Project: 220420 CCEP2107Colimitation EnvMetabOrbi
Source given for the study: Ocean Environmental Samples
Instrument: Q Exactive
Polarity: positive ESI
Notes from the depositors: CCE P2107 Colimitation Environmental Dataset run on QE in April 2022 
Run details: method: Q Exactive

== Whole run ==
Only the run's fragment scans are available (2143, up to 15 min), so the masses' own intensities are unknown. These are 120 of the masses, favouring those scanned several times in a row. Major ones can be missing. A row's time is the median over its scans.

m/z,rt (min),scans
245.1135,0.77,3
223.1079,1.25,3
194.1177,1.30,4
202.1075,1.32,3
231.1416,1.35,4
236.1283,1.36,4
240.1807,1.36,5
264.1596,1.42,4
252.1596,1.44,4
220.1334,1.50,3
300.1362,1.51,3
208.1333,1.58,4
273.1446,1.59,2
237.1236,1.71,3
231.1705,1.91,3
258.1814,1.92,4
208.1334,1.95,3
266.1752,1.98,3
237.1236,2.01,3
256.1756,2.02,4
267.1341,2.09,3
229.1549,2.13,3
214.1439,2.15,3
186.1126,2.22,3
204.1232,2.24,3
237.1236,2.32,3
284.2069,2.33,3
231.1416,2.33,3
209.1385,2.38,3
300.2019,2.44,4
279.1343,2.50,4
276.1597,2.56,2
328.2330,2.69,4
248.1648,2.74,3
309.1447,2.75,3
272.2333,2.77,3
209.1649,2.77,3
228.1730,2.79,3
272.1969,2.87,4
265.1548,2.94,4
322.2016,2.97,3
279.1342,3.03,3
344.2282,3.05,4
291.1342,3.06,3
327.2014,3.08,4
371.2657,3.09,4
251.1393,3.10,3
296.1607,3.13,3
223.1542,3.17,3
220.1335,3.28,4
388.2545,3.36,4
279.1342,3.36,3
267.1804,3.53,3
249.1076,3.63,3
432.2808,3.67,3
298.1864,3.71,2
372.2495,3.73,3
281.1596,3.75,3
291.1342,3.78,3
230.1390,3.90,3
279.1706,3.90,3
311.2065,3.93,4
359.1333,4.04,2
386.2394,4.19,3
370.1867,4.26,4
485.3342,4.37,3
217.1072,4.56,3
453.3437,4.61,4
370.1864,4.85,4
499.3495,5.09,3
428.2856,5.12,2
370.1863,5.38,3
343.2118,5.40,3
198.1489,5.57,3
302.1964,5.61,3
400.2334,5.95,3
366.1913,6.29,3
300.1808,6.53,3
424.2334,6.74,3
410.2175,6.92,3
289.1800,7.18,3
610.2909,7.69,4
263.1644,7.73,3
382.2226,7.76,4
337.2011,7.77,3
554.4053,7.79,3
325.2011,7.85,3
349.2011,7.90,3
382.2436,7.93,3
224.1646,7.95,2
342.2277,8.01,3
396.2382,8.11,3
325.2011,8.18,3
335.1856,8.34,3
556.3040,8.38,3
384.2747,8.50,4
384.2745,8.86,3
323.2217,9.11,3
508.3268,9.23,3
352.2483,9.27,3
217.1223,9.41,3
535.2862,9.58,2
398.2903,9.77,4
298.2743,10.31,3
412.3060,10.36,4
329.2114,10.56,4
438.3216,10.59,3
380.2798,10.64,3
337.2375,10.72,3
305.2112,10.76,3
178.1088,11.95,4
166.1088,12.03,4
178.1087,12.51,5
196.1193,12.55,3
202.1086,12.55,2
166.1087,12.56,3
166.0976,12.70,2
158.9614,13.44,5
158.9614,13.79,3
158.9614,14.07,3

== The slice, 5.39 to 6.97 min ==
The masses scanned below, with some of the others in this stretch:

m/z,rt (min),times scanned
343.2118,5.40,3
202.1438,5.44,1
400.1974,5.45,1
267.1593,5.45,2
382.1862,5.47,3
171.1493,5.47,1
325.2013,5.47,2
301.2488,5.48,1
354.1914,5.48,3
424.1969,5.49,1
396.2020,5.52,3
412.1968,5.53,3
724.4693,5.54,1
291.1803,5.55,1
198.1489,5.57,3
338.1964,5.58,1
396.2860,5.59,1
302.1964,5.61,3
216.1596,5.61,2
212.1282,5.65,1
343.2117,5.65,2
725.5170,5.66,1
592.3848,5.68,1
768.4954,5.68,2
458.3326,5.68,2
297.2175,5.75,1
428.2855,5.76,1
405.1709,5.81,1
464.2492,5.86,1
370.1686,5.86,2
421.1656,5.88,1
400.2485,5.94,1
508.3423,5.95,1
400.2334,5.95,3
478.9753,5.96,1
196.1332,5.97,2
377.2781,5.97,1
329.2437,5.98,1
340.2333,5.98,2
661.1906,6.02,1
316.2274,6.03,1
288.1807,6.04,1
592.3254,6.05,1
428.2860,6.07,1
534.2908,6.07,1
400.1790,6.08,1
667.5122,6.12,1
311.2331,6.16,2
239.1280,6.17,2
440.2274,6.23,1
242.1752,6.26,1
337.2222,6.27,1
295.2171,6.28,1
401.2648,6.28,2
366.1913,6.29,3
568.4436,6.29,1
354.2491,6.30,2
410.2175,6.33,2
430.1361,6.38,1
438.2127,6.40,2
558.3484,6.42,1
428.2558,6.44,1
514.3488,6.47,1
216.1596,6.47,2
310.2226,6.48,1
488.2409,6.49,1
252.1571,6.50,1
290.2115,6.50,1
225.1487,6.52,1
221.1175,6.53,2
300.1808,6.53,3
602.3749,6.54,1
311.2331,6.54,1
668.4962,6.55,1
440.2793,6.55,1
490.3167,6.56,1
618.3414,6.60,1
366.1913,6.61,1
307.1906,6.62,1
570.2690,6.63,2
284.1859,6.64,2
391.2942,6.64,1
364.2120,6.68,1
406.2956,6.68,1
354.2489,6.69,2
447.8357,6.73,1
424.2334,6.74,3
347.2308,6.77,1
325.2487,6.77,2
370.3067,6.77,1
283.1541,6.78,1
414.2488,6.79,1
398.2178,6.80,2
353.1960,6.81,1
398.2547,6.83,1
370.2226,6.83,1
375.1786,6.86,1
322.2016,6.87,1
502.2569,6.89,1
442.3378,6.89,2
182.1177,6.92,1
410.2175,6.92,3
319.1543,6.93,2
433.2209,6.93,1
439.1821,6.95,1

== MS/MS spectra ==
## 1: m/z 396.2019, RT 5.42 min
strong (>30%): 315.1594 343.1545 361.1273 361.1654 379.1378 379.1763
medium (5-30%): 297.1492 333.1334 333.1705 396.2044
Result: Ion formula C20H30NO7+; adduct and structure open. Confidence 1.00.
Annotated peaks: 297.1492: C19H21O3+; 315.1594: C19H23O4+; 333.1334: C18H21O6+; 333.1705: C19H25O5+; 343.1545: C20H23O5+; 361.1654: C20H25O6+; 379.1763: C20H27O7+; 396.2044: C20H30NO7+ precursor

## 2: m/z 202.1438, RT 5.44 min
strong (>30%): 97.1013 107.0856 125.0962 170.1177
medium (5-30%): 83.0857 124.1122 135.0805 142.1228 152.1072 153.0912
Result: Ion formula C10H20NO3+; adduct and structure open. Confidence 1.00.
Annotated peaks: 83.0857: C6H11+; 97.1013: C7H13+; 107.0856: C8H11+; 124.1122: C8H14N+; 125.0962: C8H13O+; 135.0805: C9H11O+; 142.1228: C8H16NO+; 152.1072: C9H14NO+; 153.0912: C9H13O2+; 170.1177: C9H16NO2+

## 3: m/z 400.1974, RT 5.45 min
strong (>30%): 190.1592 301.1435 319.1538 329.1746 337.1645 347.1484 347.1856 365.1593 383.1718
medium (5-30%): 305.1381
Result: Ion formula C19H30NO8+; adduct and structure open. Confidence 1.00.
Annotated peaks: 190.1592: C13H20N+; 301.1435: C18H21O4+; 305.1381: C17H21O5+; 319.1538: C18H23O5+; 337.1645: C18H25O6+; 347.1484: C19H23O6+; 365.1593: C19H25O7+

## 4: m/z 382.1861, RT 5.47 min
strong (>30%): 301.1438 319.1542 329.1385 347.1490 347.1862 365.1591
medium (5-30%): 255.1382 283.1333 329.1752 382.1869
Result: Ion formula C19H28NO7+; adduct and structure open. Confidence 1.00.
Annotated peaks: 255.1382: C17H19O2+; 283.1333: C18H19O3+; 301.1438: C18H21O4+; 319.1542: C18H23O5+; 329.1385: C19H21O5+; 347.1490: C19H23O6+; 365.1591: C19H25O7+; 382.1869: C19H28NO7+ precursor

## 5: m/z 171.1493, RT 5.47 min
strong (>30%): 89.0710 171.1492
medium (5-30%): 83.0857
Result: Ion C9H19N2O+, likely [M+H]+ of C9H18N2O; structure open. Confidence 0.94.
Ranked candidates for C9H18N2O [M+H]+: 2-amino-N-cyclohexylpropanamide, CC(N)C(=O)NC1CCCCC1: 0.08; 2-(methylamino)-N-(1-methylcyclopentyl)acetamide, CNCC(=O)NC1(C)CCCC1: 0.04; 1-Cyclohexyl-3-ethylurea, CCNC(=O)NC1CCCCC1: 0.04; something else: 0.84
Annotated peaks: 83.0857: C6H11+; 89.0710: C3H9N2O+; 171.1492: C9H19N2O+ precursor

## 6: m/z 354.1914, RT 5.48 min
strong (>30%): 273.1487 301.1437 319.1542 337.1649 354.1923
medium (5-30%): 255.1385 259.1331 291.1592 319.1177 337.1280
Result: Ion C18H28NO6+, likely [M+NH4]+ of C18H24O6; structure open. Confidence 0.98.
Annotated peaks: 255.1385: C17H19O2+; 259.1331: C16H19O3+; 273.1487: C17H21O3+; 291.1592: C17H23O4+; 301.1437: C18H21O4+; 319.1542: C18H23O5+; 337.1649: C18H25O6+; 354.1923: C18H28NO6+ precursor

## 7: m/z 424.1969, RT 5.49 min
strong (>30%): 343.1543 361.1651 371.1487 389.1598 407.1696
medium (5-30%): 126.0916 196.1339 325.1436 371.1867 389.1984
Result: Ion formula C21H30NO8+; adduct and structure open. Confidence 0.99.
Annotated peaks: 196.1339: C11H18NO2+; 325.1436: C20H21O4+; 343.1543: C20H23O5+; 361.1651: C20H25O6+; 371.1487: C21H23O6+; 389.1598: C21H25O7+; 407.1696: C21H27O8+

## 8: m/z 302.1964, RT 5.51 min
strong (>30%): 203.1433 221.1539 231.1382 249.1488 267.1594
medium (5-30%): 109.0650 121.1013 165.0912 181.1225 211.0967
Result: Ion C15H28NO5+, likely [M+NH4]+ of C15H24O5; structure open. Confidence 0.98.
Annotated peaks: 109.0650: C7H9O+; 165.0912: C10H13O2+; 181.1225: C11H17O2+; 203.1433: C14H19O+; 221.1539: C14H21O2+; 231.1382: C15H19O2+; 249.1488: C15H21O3+; 267.1594: C15H23O4+

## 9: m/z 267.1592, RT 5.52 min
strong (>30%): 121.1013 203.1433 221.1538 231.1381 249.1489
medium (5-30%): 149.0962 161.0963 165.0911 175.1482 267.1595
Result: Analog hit: parthenolide | C=C1C(=O)OC2C1CCC(C)=CCCC1(C)OC21 | [M+H]+ | delta +18.0106 | +H2O. 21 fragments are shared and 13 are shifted. Ion formula C15H23O4+. The link is tentative.
Annotated peaks: 149.0962: C10H13O+; 161.0963: C11H13O+; 165.0911: C10H13O2+; 175.1482: C13H19+; 203.1433: C14H19O+; 221.1538: C14H21O2+; 231.1381: C15H19O2+; 249.1489: C15H21O3+; 267.1595: C15H23O4+ precursor

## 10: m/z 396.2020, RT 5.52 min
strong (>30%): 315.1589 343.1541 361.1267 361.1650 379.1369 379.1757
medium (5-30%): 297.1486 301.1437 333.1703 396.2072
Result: Ion C20H30NO7+, likely [M+NH4]+ of C20H26O7; structure open. Confidence 0.96.
Annotated peaks: 297.1486: C19H21O3+; 301.1437: C18H21O4+; 315.1589: C19H23O4+; 333.1703: C19H25O5+; 343.1541: C20H23O5+; 361.1650: C20H25O6+; 379.1757: C20H27O7+

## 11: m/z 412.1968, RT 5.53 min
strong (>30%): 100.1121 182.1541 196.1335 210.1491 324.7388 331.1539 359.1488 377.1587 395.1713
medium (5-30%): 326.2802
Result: Ion formula C20H30NO8+; adduct and structure open. Confidence 1.00.
Annotated peaks: 182.1541: C11H20NO+; 196.1335: C11H18NO2+; 210.1491: C12H20NO2+; 331.1539: C19H23O5+; 359.1488: C20H23O6+; 395.1713: C20H27O8+

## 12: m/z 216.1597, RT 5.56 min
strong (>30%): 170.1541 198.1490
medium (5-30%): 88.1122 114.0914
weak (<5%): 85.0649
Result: Ion C11H22NO3+, likely [M+H]+ of C11H21NO3; structure open. Confidence 1.00. Likely class: Fatty Acyls.
Ranked candidates for C11H21NO3 [M+H]+: 6-oxo-6-(pentylamino)hexanoic acid, CCCCCNC(=O)CCCCC(=O)O: 0.39; 6-(3-methylbutylamino)-6-oxohexanoic acid, CC(C)CCNC(=O)CCCCC(=O)O: 0.19; 6-(2-methylbutylamino)-6-oxohexanoic acid, CCC(C)CNC(=O)CCCCC(=O)O: 0.09; something else: 0.33
Annotated peaks: 85.0649: C5H9O+; 88.1122: C5H14N+; 114.0914: C6H12NO+; 170.1541: C10H20NO+; 198.1490: C11H20NO2+

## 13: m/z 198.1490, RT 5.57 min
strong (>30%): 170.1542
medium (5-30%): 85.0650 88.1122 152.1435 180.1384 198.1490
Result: Elutes with scan 12, and together they fit one molecule, C11H21NO3, as [M+H]+ there and [M+H-H2O]+ here. That would make the ion C11H20NO2+.
Annotated peaks: 85.0650: C5H9O+; 88.1122: C5H14N+; 152.1435: C10H18N+; 170.1542: C10H20NO+; 180.1384: C11H18NO+; 198.1490: C11H20NO2+ precursor

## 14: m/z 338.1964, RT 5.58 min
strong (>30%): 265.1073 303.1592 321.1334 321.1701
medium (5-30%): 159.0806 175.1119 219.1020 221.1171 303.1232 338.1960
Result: Ion formula C18H28NO5+; adduct and structure open. Confidence 1.00.
Annotated peaks: 159.0806: C11H11O+; 175.1119: C12H15O+; 219.1020: C13H15O3+; 221.1171: C13H17O3+; 265.1073: C14H17O5+; 303.1592: C18H23O4+; 321.1701: C18H25O5+; 338.1960: C18H28NO5+ precursor

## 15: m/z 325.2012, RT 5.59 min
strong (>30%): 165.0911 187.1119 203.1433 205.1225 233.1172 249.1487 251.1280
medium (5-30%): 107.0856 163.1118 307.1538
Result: Ion formula C18H29O5+; adduct and structure open. Confidence 0.99.
Annotated peaks: 107.0856: C8H11+; 163.1118: C11H15O+; 165.0911: C10H13O2+; 203.1433: C14H19O+; 205.1225: C13H17O2+; 249.1487: C15H21O3+; 251.1280: C14H19O4+

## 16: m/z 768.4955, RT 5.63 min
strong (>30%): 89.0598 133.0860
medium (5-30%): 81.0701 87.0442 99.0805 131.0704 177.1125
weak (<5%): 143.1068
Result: Ion C34H74NO17+, likely [M+NH4]+ of C34H70O17; structure open. Confidence 0.92. Likely class: Organooxygen compounds.
Ranked candidates for C34H70O17 [M+NH4]+: CCC(CO)(COCCOCCOCCOCCOCCOCCOCCO)COCCOCCOCCOCCOCCOCCOCCO (in silico): 0.07; CCC(COCCOCCOCCOCCO)(COCCOCCOCCOCCOCCO)COCCOCCOCCOCCOCCO (in silico): 0.04; something else: 0.89
Annotated peaks: 81.0701: C6H9+; 87.0442: C4H7O2+; 89.0598: C4H9O2+; 99.0805: C6H11O+; 131.0704: C6H11O3+; 143.1068: C8H15O2+; 177.1125: C8H17O4+

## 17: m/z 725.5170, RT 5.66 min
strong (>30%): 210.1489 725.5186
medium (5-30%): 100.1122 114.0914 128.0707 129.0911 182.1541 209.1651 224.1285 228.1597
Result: Fragments with one fitting formula: 129.0911 C7H13O2+, 128.0707 C6H10NO2+, 114.0914 C6H12NO+, 100.1122 C6H14N+.

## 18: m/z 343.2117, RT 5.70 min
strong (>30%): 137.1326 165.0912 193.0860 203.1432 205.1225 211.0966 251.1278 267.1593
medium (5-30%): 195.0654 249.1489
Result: Ion C18H31O6+, likely [M+H]+ of C18H30O6; structure open. Confidence 0.80.
Annotated peaks: 137.1326: C10H17+; 165.0912: C10H13O2+; 211.0966: C11H15O4+; 249.1489: C15H21O3+; 267.1593: C15H23O4+

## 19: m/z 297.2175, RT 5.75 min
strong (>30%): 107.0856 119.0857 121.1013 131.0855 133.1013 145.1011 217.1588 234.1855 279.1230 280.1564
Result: Best ion formula, uncertain: C16H29N2O3+. This spectrum alone may not be enough to confirm it. Confidence 0.63.
Annotated peaks: 107.0856: C8H11+; 119.0857: C9H11+; 131.0855: C10H11+; 217.1588: C15H21O+; 234.1855: C15H24NO+

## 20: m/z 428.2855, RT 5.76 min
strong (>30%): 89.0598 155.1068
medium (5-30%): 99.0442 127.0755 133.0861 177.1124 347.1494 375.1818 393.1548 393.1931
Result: Ion C19H42NO9+, likely [M+NH4]+ of C19H38O9; structure open. Confidence 0.89.
Annotated peaks: 89.0598: C4H9O2+; 99.0442: C5H7O2+; 127.0755: C7H11O2+; 155.1068: C9H15O2+; 177.1124: C8H17O4+

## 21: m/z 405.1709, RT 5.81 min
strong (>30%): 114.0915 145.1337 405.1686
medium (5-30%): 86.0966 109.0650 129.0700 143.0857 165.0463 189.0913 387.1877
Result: Fragments with one fitting formula: 145.1337 C7H17N2O+, 143.0857 C11H11+, 129.0700 C10H9+, 114.0915 C6H12NO+, 109.0650 C7H9O+, 86.0966 C5H12N+.

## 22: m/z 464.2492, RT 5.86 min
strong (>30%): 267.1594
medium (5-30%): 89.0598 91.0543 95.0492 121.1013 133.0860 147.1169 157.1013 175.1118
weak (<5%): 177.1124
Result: Ion C21H38NO10+, likely [M+NH4]+ of C21H34O10; structure open. Confidence 0.88.
Annotated peaks: 89.0598: C4H9O2+; 91.0543: C7H7+; 95.0492: C6H7O+; 147.1169: C11H15+; 157.1013: C12H13+; 175.1118: C12H15O+; 177.1124: C8H17O4+; 267.1594: C15H23O4+

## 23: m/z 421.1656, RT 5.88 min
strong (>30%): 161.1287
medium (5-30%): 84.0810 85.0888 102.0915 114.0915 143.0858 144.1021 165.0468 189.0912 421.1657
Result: Fragments with one fitting formula: 161.1287 C7H17N2O2+, 144.1021 C7H14NO2+, 143.0858 C11H11+, 114.0915 C6H12NO+, 102.0915 C5H12NO+, 84.0810 C5H10N+. Candidate ion formulas, none certain: C23H27ClN2NaO2+ 0.14.

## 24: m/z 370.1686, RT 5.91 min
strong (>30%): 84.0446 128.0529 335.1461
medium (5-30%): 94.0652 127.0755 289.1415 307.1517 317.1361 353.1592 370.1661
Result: Fragments with one fitting formula: 127.0755 C7H11O2+, 94.0652 C6H8N+, 84.0446 C4H6NO+.

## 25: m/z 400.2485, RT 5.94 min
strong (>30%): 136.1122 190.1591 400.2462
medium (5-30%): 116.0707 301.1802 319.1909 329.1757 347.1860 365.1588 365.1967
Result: Best ion formula, uncertain: C24H34NO4+. This spectrum alone may not be enough to confirm it. Confidence 0.67.
Ranked candidates for C24H33NO4 [M+H]+: CC=CC=CC1C=CC2CC(C)CCC2C1(C)C(=O)C1C(=O)NC(C(C)O)C1=O: 0.16; CC=CC=CC1C=CC2CC(C)CCC2C1(C)C(O)=C1C(=O)C(CO)N(C)C1=O: 0.08; something else: 0.76
Annotated peaks: 116.0707: C5H10NO2+; 136.1122: C9H14N+; 190.1591: C13H20N+; 301.1802: C19H25O3+; 319.1909: C19H27O4+; 329.1757: C20H25O4+; 400.2462: C24H34NO4+ precursor

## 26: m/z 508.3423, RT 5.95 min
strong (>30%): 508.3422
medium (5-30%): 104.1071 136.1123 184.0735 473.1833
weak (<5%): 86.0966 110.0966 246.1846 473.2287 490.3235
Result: Fragments with one fitting formula: 136.1123 C9H14N+, 110.0966 C7H12N+, 104.1071 C5H14NO+, 86.0966 C5H12N+.

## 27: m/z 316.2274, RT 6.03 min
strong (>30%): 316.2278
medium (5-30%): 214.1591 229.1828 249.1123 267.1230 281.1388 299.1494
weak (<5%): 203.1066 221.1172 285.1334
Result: Best ion formula, uncertain: C20H30NO2+. This spectrum alone may not be enough to confirm it.

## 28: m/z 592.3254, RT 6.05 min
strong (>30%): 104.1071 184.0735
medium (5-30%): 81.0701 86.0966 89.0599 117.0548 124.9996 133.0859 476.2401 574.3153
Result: Best ion formula, uncertain: C28H51NO10P+. Confidence 0.57.
Annotated peaks: 81.0701: C6H9+; 86.0966: C5H12N+; 89.0599: C4H9O2+; 104.1071: C5H14NO+; 117.0548: C5H9O3+; 124.9996: C2H6O4P+; 184.0735: C5H15NO4P+; 476.2401: C22H39NO8P+; 574.3153: C28H49NO9P+

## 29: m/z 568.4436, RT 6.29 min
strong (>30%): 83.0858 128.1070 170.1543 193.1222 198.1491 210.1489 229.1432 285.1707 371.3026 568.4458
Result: Fragments with one fitting formula: 170.1543 C10H20NO+, 128.1070 C7H14NO+, 83.0858 C6H11+.

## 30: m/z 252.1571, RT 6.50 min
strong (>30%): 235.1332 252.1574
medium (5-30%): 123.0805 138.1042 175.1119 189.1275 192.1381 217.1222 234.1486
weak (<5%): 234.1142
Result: Ion formula C12H23NNaO3+; adduct and structure open. Another ion of the same compound would help confirm this.

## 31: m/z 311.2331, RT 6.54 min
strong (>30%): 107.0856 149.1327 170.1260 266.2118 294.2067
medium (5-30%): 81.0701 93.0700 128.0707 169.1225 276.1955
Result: Best ion formula, uncertain: C17H31N2O3+. Confidence 0.84.
Annotated peaks: 81.0701: C6H9+; 93.0700: C7H9+; 107.0856: C8H11+; 128.0707: C6H10NO2+; 149.1327: C11H17+; 169.1225: C10H17O2+; 266.2118: C16H28NO2+; 276.1955: C17H26NO2+; 294.2067: C17H28NO3+

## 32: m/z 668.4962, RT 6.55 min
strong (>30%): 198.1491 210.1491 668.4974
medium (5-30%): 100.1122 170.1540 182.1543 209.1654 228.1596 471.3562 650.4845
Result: Ion C35H66N5O7+, likely [M+H]+ of C35H65N5O7; structure open. Confidence 0.92. Likely class: Fatty Acyls.
Annotated peaks: 100.1122: C6H14N+; 170.1540: C10H20NO+; 182.1543: C11H20NO+; 198.1491: C11H20NO2+; 209.1654: C12H21N2O+; 210.1491: C12H20NO2+; 228.1596: C12H22NO3+; 650.4845: C35H64N5O6+; 668.4974: C35H66N5O7+ precursor

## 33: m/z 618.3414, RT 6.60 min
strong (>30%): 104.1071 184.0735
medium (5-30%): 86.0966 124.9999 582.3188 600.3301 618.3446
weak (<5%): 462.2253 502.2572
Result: Ion C30H53NO10P+, likely [M+H]+ of C30H52NO10P; structure open. Confidence 0.72. Likely class: Glycerophospholipids.
Annotated peaks: 86.0966: C5H12N+; 104.1071: C5H14NO+; 124.9999: C2H6O4P+; 184.0735: C5H15NO4P+; 462.2253: C21H37NO8P+; 502.2572: C24H41NO8P+; 582.3188: C30H49NO8P+; 600.3301: C30H51NO9P+; 618.3446: C30H53NO10P+ precursor

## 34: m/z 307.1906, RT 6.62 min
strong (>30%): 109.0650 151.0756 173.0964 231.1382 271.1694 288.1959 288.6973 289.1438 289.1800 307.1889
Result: Neutral losses: H2O to 289.1800, 2 H2O to 271.1694. Fragments with one fitting formula: 151.0756 C9H11O2+, 109.0650 C7H9O+.

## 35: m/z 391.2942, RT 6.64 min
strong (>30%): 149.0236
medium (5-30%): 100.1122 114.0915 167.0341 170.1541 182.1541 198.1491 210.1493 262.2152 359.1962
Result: Fragments with one fitting formula: 170.1541 C10H20NO+, 114.0915 C6H12NO+, 100.1122 C6H14N+.

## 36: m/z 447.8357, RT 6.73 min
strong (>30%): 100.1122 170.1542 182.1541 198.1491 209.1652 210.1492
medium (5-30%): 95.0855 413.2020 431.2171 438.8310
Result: Fragments with one fitting formula: 170.1542 C10H20NO+, 100.1122 C6H14N+, 95.0855 C7H11+.

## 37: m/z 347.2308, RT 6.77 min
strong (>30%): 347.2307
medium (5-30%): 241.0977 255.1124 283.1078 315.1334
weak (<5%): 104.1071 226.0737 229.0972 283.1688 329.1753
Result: Fragments with one fitting formula: 104.1071 C5H14NO+.

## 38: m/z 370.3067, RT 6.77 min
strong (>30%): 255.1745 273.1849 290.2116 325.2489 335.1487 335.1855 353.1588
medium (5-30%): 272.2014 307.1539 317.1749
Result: Neutral losses: C2H7N to 325.2489.

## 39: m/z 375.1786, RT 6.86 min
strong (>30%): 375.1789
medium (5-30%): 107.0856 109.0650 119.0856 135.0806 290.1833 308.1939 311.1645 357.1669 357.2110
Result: Best ion formula, uncertain: C19H28NaO6+. Another ion of the same compound would help confirm this. Confidence 0.85.
Annotated peaks: 107.0856: C8H11+; 109.0650: C7H9O+; 119.0856: C9H11+; 135.0806: C9H11O+; 357.1669: C19H26NaO5+; 375.1789: C19H28NaO6+ precursor

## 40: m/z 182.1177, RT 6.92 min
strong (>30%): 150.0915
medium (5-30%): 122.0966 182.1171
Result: Ion C10H16NO2+, likely [M+H]+ of C10H15NO2; structure open. Confidence 0.93.
Annotated peaks: 122.0966: C8H12N+; 150.0915: C9H12NO+; 182.1171: C10H16NO2+ precursor

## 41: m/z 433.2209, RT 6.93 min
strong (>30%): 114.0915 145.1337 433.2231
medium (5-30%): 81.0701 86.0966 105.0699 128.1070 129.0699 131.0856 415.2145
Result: Formula C23H27F3N4O ([M+H]+), rings plus double bonds: 11. No structure assigned.
Annotated peaks: 81.0701: C6H9+; 86.0966: C5H12N+; 105.0699: C8H9+; 114.0915: C6H12NO+; 128.1070: C7H14NO+; 129.0699: C10H9+; 131.0856: C10H11+; 145.1337: C7H17N2O+; 433.2231: C23H28F3N4O+ precursor

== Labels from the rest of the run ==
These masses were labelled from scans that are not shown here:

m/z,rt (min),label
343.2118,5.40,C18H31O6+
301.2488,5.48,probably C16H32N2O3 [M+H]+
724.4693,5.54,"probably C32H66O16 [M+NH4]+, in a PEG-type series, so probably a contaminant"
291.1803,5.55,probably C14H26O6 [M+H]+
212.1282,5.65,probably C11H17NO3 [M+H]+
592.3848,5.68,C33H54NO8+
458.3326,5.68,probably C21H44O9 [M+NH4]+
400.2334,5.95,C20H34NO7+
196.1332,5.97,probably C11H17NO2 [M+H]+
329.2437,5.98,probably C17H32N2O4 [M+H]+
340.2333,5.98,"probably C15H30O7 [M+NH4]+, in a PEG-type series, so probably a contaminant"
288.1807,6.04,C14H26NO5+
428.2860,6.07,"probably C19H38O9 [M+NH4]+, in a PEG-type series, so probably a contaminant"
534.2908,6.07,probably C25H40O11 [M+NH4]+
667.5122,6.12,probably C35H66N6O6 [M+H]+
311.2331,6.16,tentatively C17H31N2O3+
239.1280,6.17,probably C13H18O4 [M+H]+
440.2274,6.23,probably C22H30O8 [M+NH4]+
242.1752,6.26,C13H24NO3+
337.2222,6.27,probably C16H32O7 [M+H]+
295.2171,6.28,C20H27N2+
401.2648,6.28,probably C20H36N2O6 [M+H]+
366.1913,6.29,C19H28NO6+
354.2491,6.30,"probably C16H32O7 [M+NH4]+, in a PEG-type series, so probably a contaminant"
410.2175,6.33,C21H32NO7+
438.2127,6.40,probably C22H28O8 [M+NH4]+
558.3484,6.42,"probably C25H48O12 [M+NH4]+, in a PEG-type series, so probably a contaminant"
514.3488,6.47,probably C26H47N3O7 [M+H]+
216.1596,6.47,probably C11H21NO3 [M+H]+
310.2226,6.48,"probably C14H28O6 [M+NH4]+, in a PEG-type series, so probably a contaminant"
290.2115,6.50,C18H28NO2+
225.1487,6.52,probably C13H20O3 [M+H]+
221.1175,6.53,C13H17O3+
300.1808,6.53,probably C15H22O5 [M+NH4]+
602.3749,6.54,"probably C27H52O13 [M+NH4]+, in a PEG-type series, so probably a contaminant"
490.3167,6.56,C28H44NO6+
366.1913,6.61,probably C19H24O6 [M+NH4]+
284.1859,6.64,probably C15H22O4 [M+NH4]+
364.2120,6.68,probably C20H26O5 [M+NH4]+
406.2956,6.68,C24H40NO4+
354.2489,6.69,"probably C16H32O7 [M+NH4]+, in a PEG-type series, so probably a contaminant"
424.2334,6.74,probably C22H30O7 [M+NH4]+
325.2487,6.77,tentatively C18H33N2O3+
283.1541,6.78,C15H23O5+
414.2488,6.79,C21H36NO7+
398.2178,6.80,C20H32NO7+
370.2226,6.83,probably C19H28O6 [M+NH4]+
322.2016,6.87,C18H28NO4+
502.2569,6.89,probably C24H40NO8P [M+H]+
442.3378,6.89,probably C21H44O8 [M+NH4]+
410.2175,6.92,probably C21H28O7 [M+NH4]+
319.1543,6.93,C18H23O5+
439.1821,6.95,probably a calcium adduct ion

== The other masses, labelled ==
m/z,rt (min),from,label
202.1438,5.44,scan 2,C10H20NO3+
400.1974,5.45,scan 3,C19H30NO8+
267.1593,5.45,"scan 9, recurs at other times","C15H23O4+ (perhaps background, or a peak's tail)"
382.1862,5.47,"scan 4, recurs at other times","C19H28NO7+ (perhaps background, or a peak's tail)"
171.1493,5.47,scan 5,probably C9H18N2O [M+H]+
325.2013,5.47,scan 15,C18H29O5+
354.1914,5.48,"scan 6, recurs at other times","probably C18H24O6 [M+NH4]+ (perhaps background, or a peak's tail)"
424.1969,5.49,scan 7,C21H30NO8+
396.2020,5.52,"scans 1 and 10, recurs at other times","probably C20H26O7 [M+NH4]+ (perhaps background, or a peak's tail)"
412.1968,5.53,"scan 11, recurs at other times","C20H30NO8+ (perhaps background, or a peak's tail)"
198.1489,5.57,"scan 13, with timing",probably [M+H-H2O]+ of the molecule that gives 216.1596 (C11H21NO3)
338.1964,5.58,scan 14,C18H28NO5+
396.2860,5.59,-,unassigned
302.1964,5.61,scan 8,probably C15H24O5 [M+NH4]+
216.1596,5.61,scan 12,probably C11H21NO3 [M+H]+
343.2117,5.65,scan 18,probably C18H30O6 [M+H]+
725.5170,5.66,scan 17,unassigned
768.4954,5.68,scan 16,"probably C34H70O17 [M+NH4]+, in a PEG-type series, so probably a contaminant"
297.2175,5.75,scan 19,tentatively C16H29N2O3+
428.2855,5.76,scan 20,"probably C19H38O9 [M+NH4]+, in a PEG-type series, so probably a contaminant"
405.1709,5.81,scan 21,unassigned
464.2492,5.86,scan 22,probably C21H34O10 [M+NH4]+
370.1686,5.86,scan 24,unassigned
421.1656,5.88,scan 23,unassigned
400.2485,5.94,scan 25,tentatively C24H34NO4+
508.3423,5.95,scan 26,unassigned
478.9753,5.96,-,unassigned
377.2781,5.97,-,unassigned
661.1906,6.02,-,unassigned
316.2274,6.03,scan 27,tentatively C20H30NO2+
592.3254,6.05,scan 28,tentatively C28H51NO10P+
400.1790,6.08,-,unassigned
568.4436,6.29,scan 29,unassigned
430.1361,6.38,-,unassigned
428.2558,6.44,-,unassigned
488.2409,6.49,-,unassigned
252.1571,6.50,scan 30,probably C12H23NNaO3+
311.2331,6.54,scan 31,tentatively C17H31N2O3+
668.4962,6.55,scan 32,probably C35H65N5O7 [M+H]+
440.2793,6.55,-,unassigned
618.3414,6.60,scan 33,probably C30H52NO10P [M+H]+
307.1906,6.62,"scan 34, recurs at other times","unassigned (perhaps background, or a peak's tail)"
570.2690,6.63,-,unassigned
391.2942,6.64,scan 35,unassigned
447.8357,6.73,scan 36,unassigned
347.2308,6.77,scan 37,unassigned
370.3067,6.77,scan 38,unassigned
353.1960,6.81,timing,probably [M+H]+ of the molecule that gives 370.2226 (C19H28O6)
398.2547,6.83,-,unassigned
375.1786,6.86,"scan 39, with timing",probably [M+Na]+ of the molecule that gives 370.2226 (C19H28O6)
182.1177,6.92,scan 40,probably C10H15NO2 [M+H]+
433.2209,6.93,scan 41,probably C23H27F3N4O [M+H]+

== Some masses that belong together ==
- At 5.61 min, 2 masses probably come from one molecule, C11H21NO3: 216.1596 [M+H]+ and 198.1489 [M+H-H2O]+.
- At 6.83 min, 3 masses probably come from one molecule, C19H28O6: 370.2226 [M+NH4]+, 353.1960 [M+H]+ and 375.1786 [M+Na]+.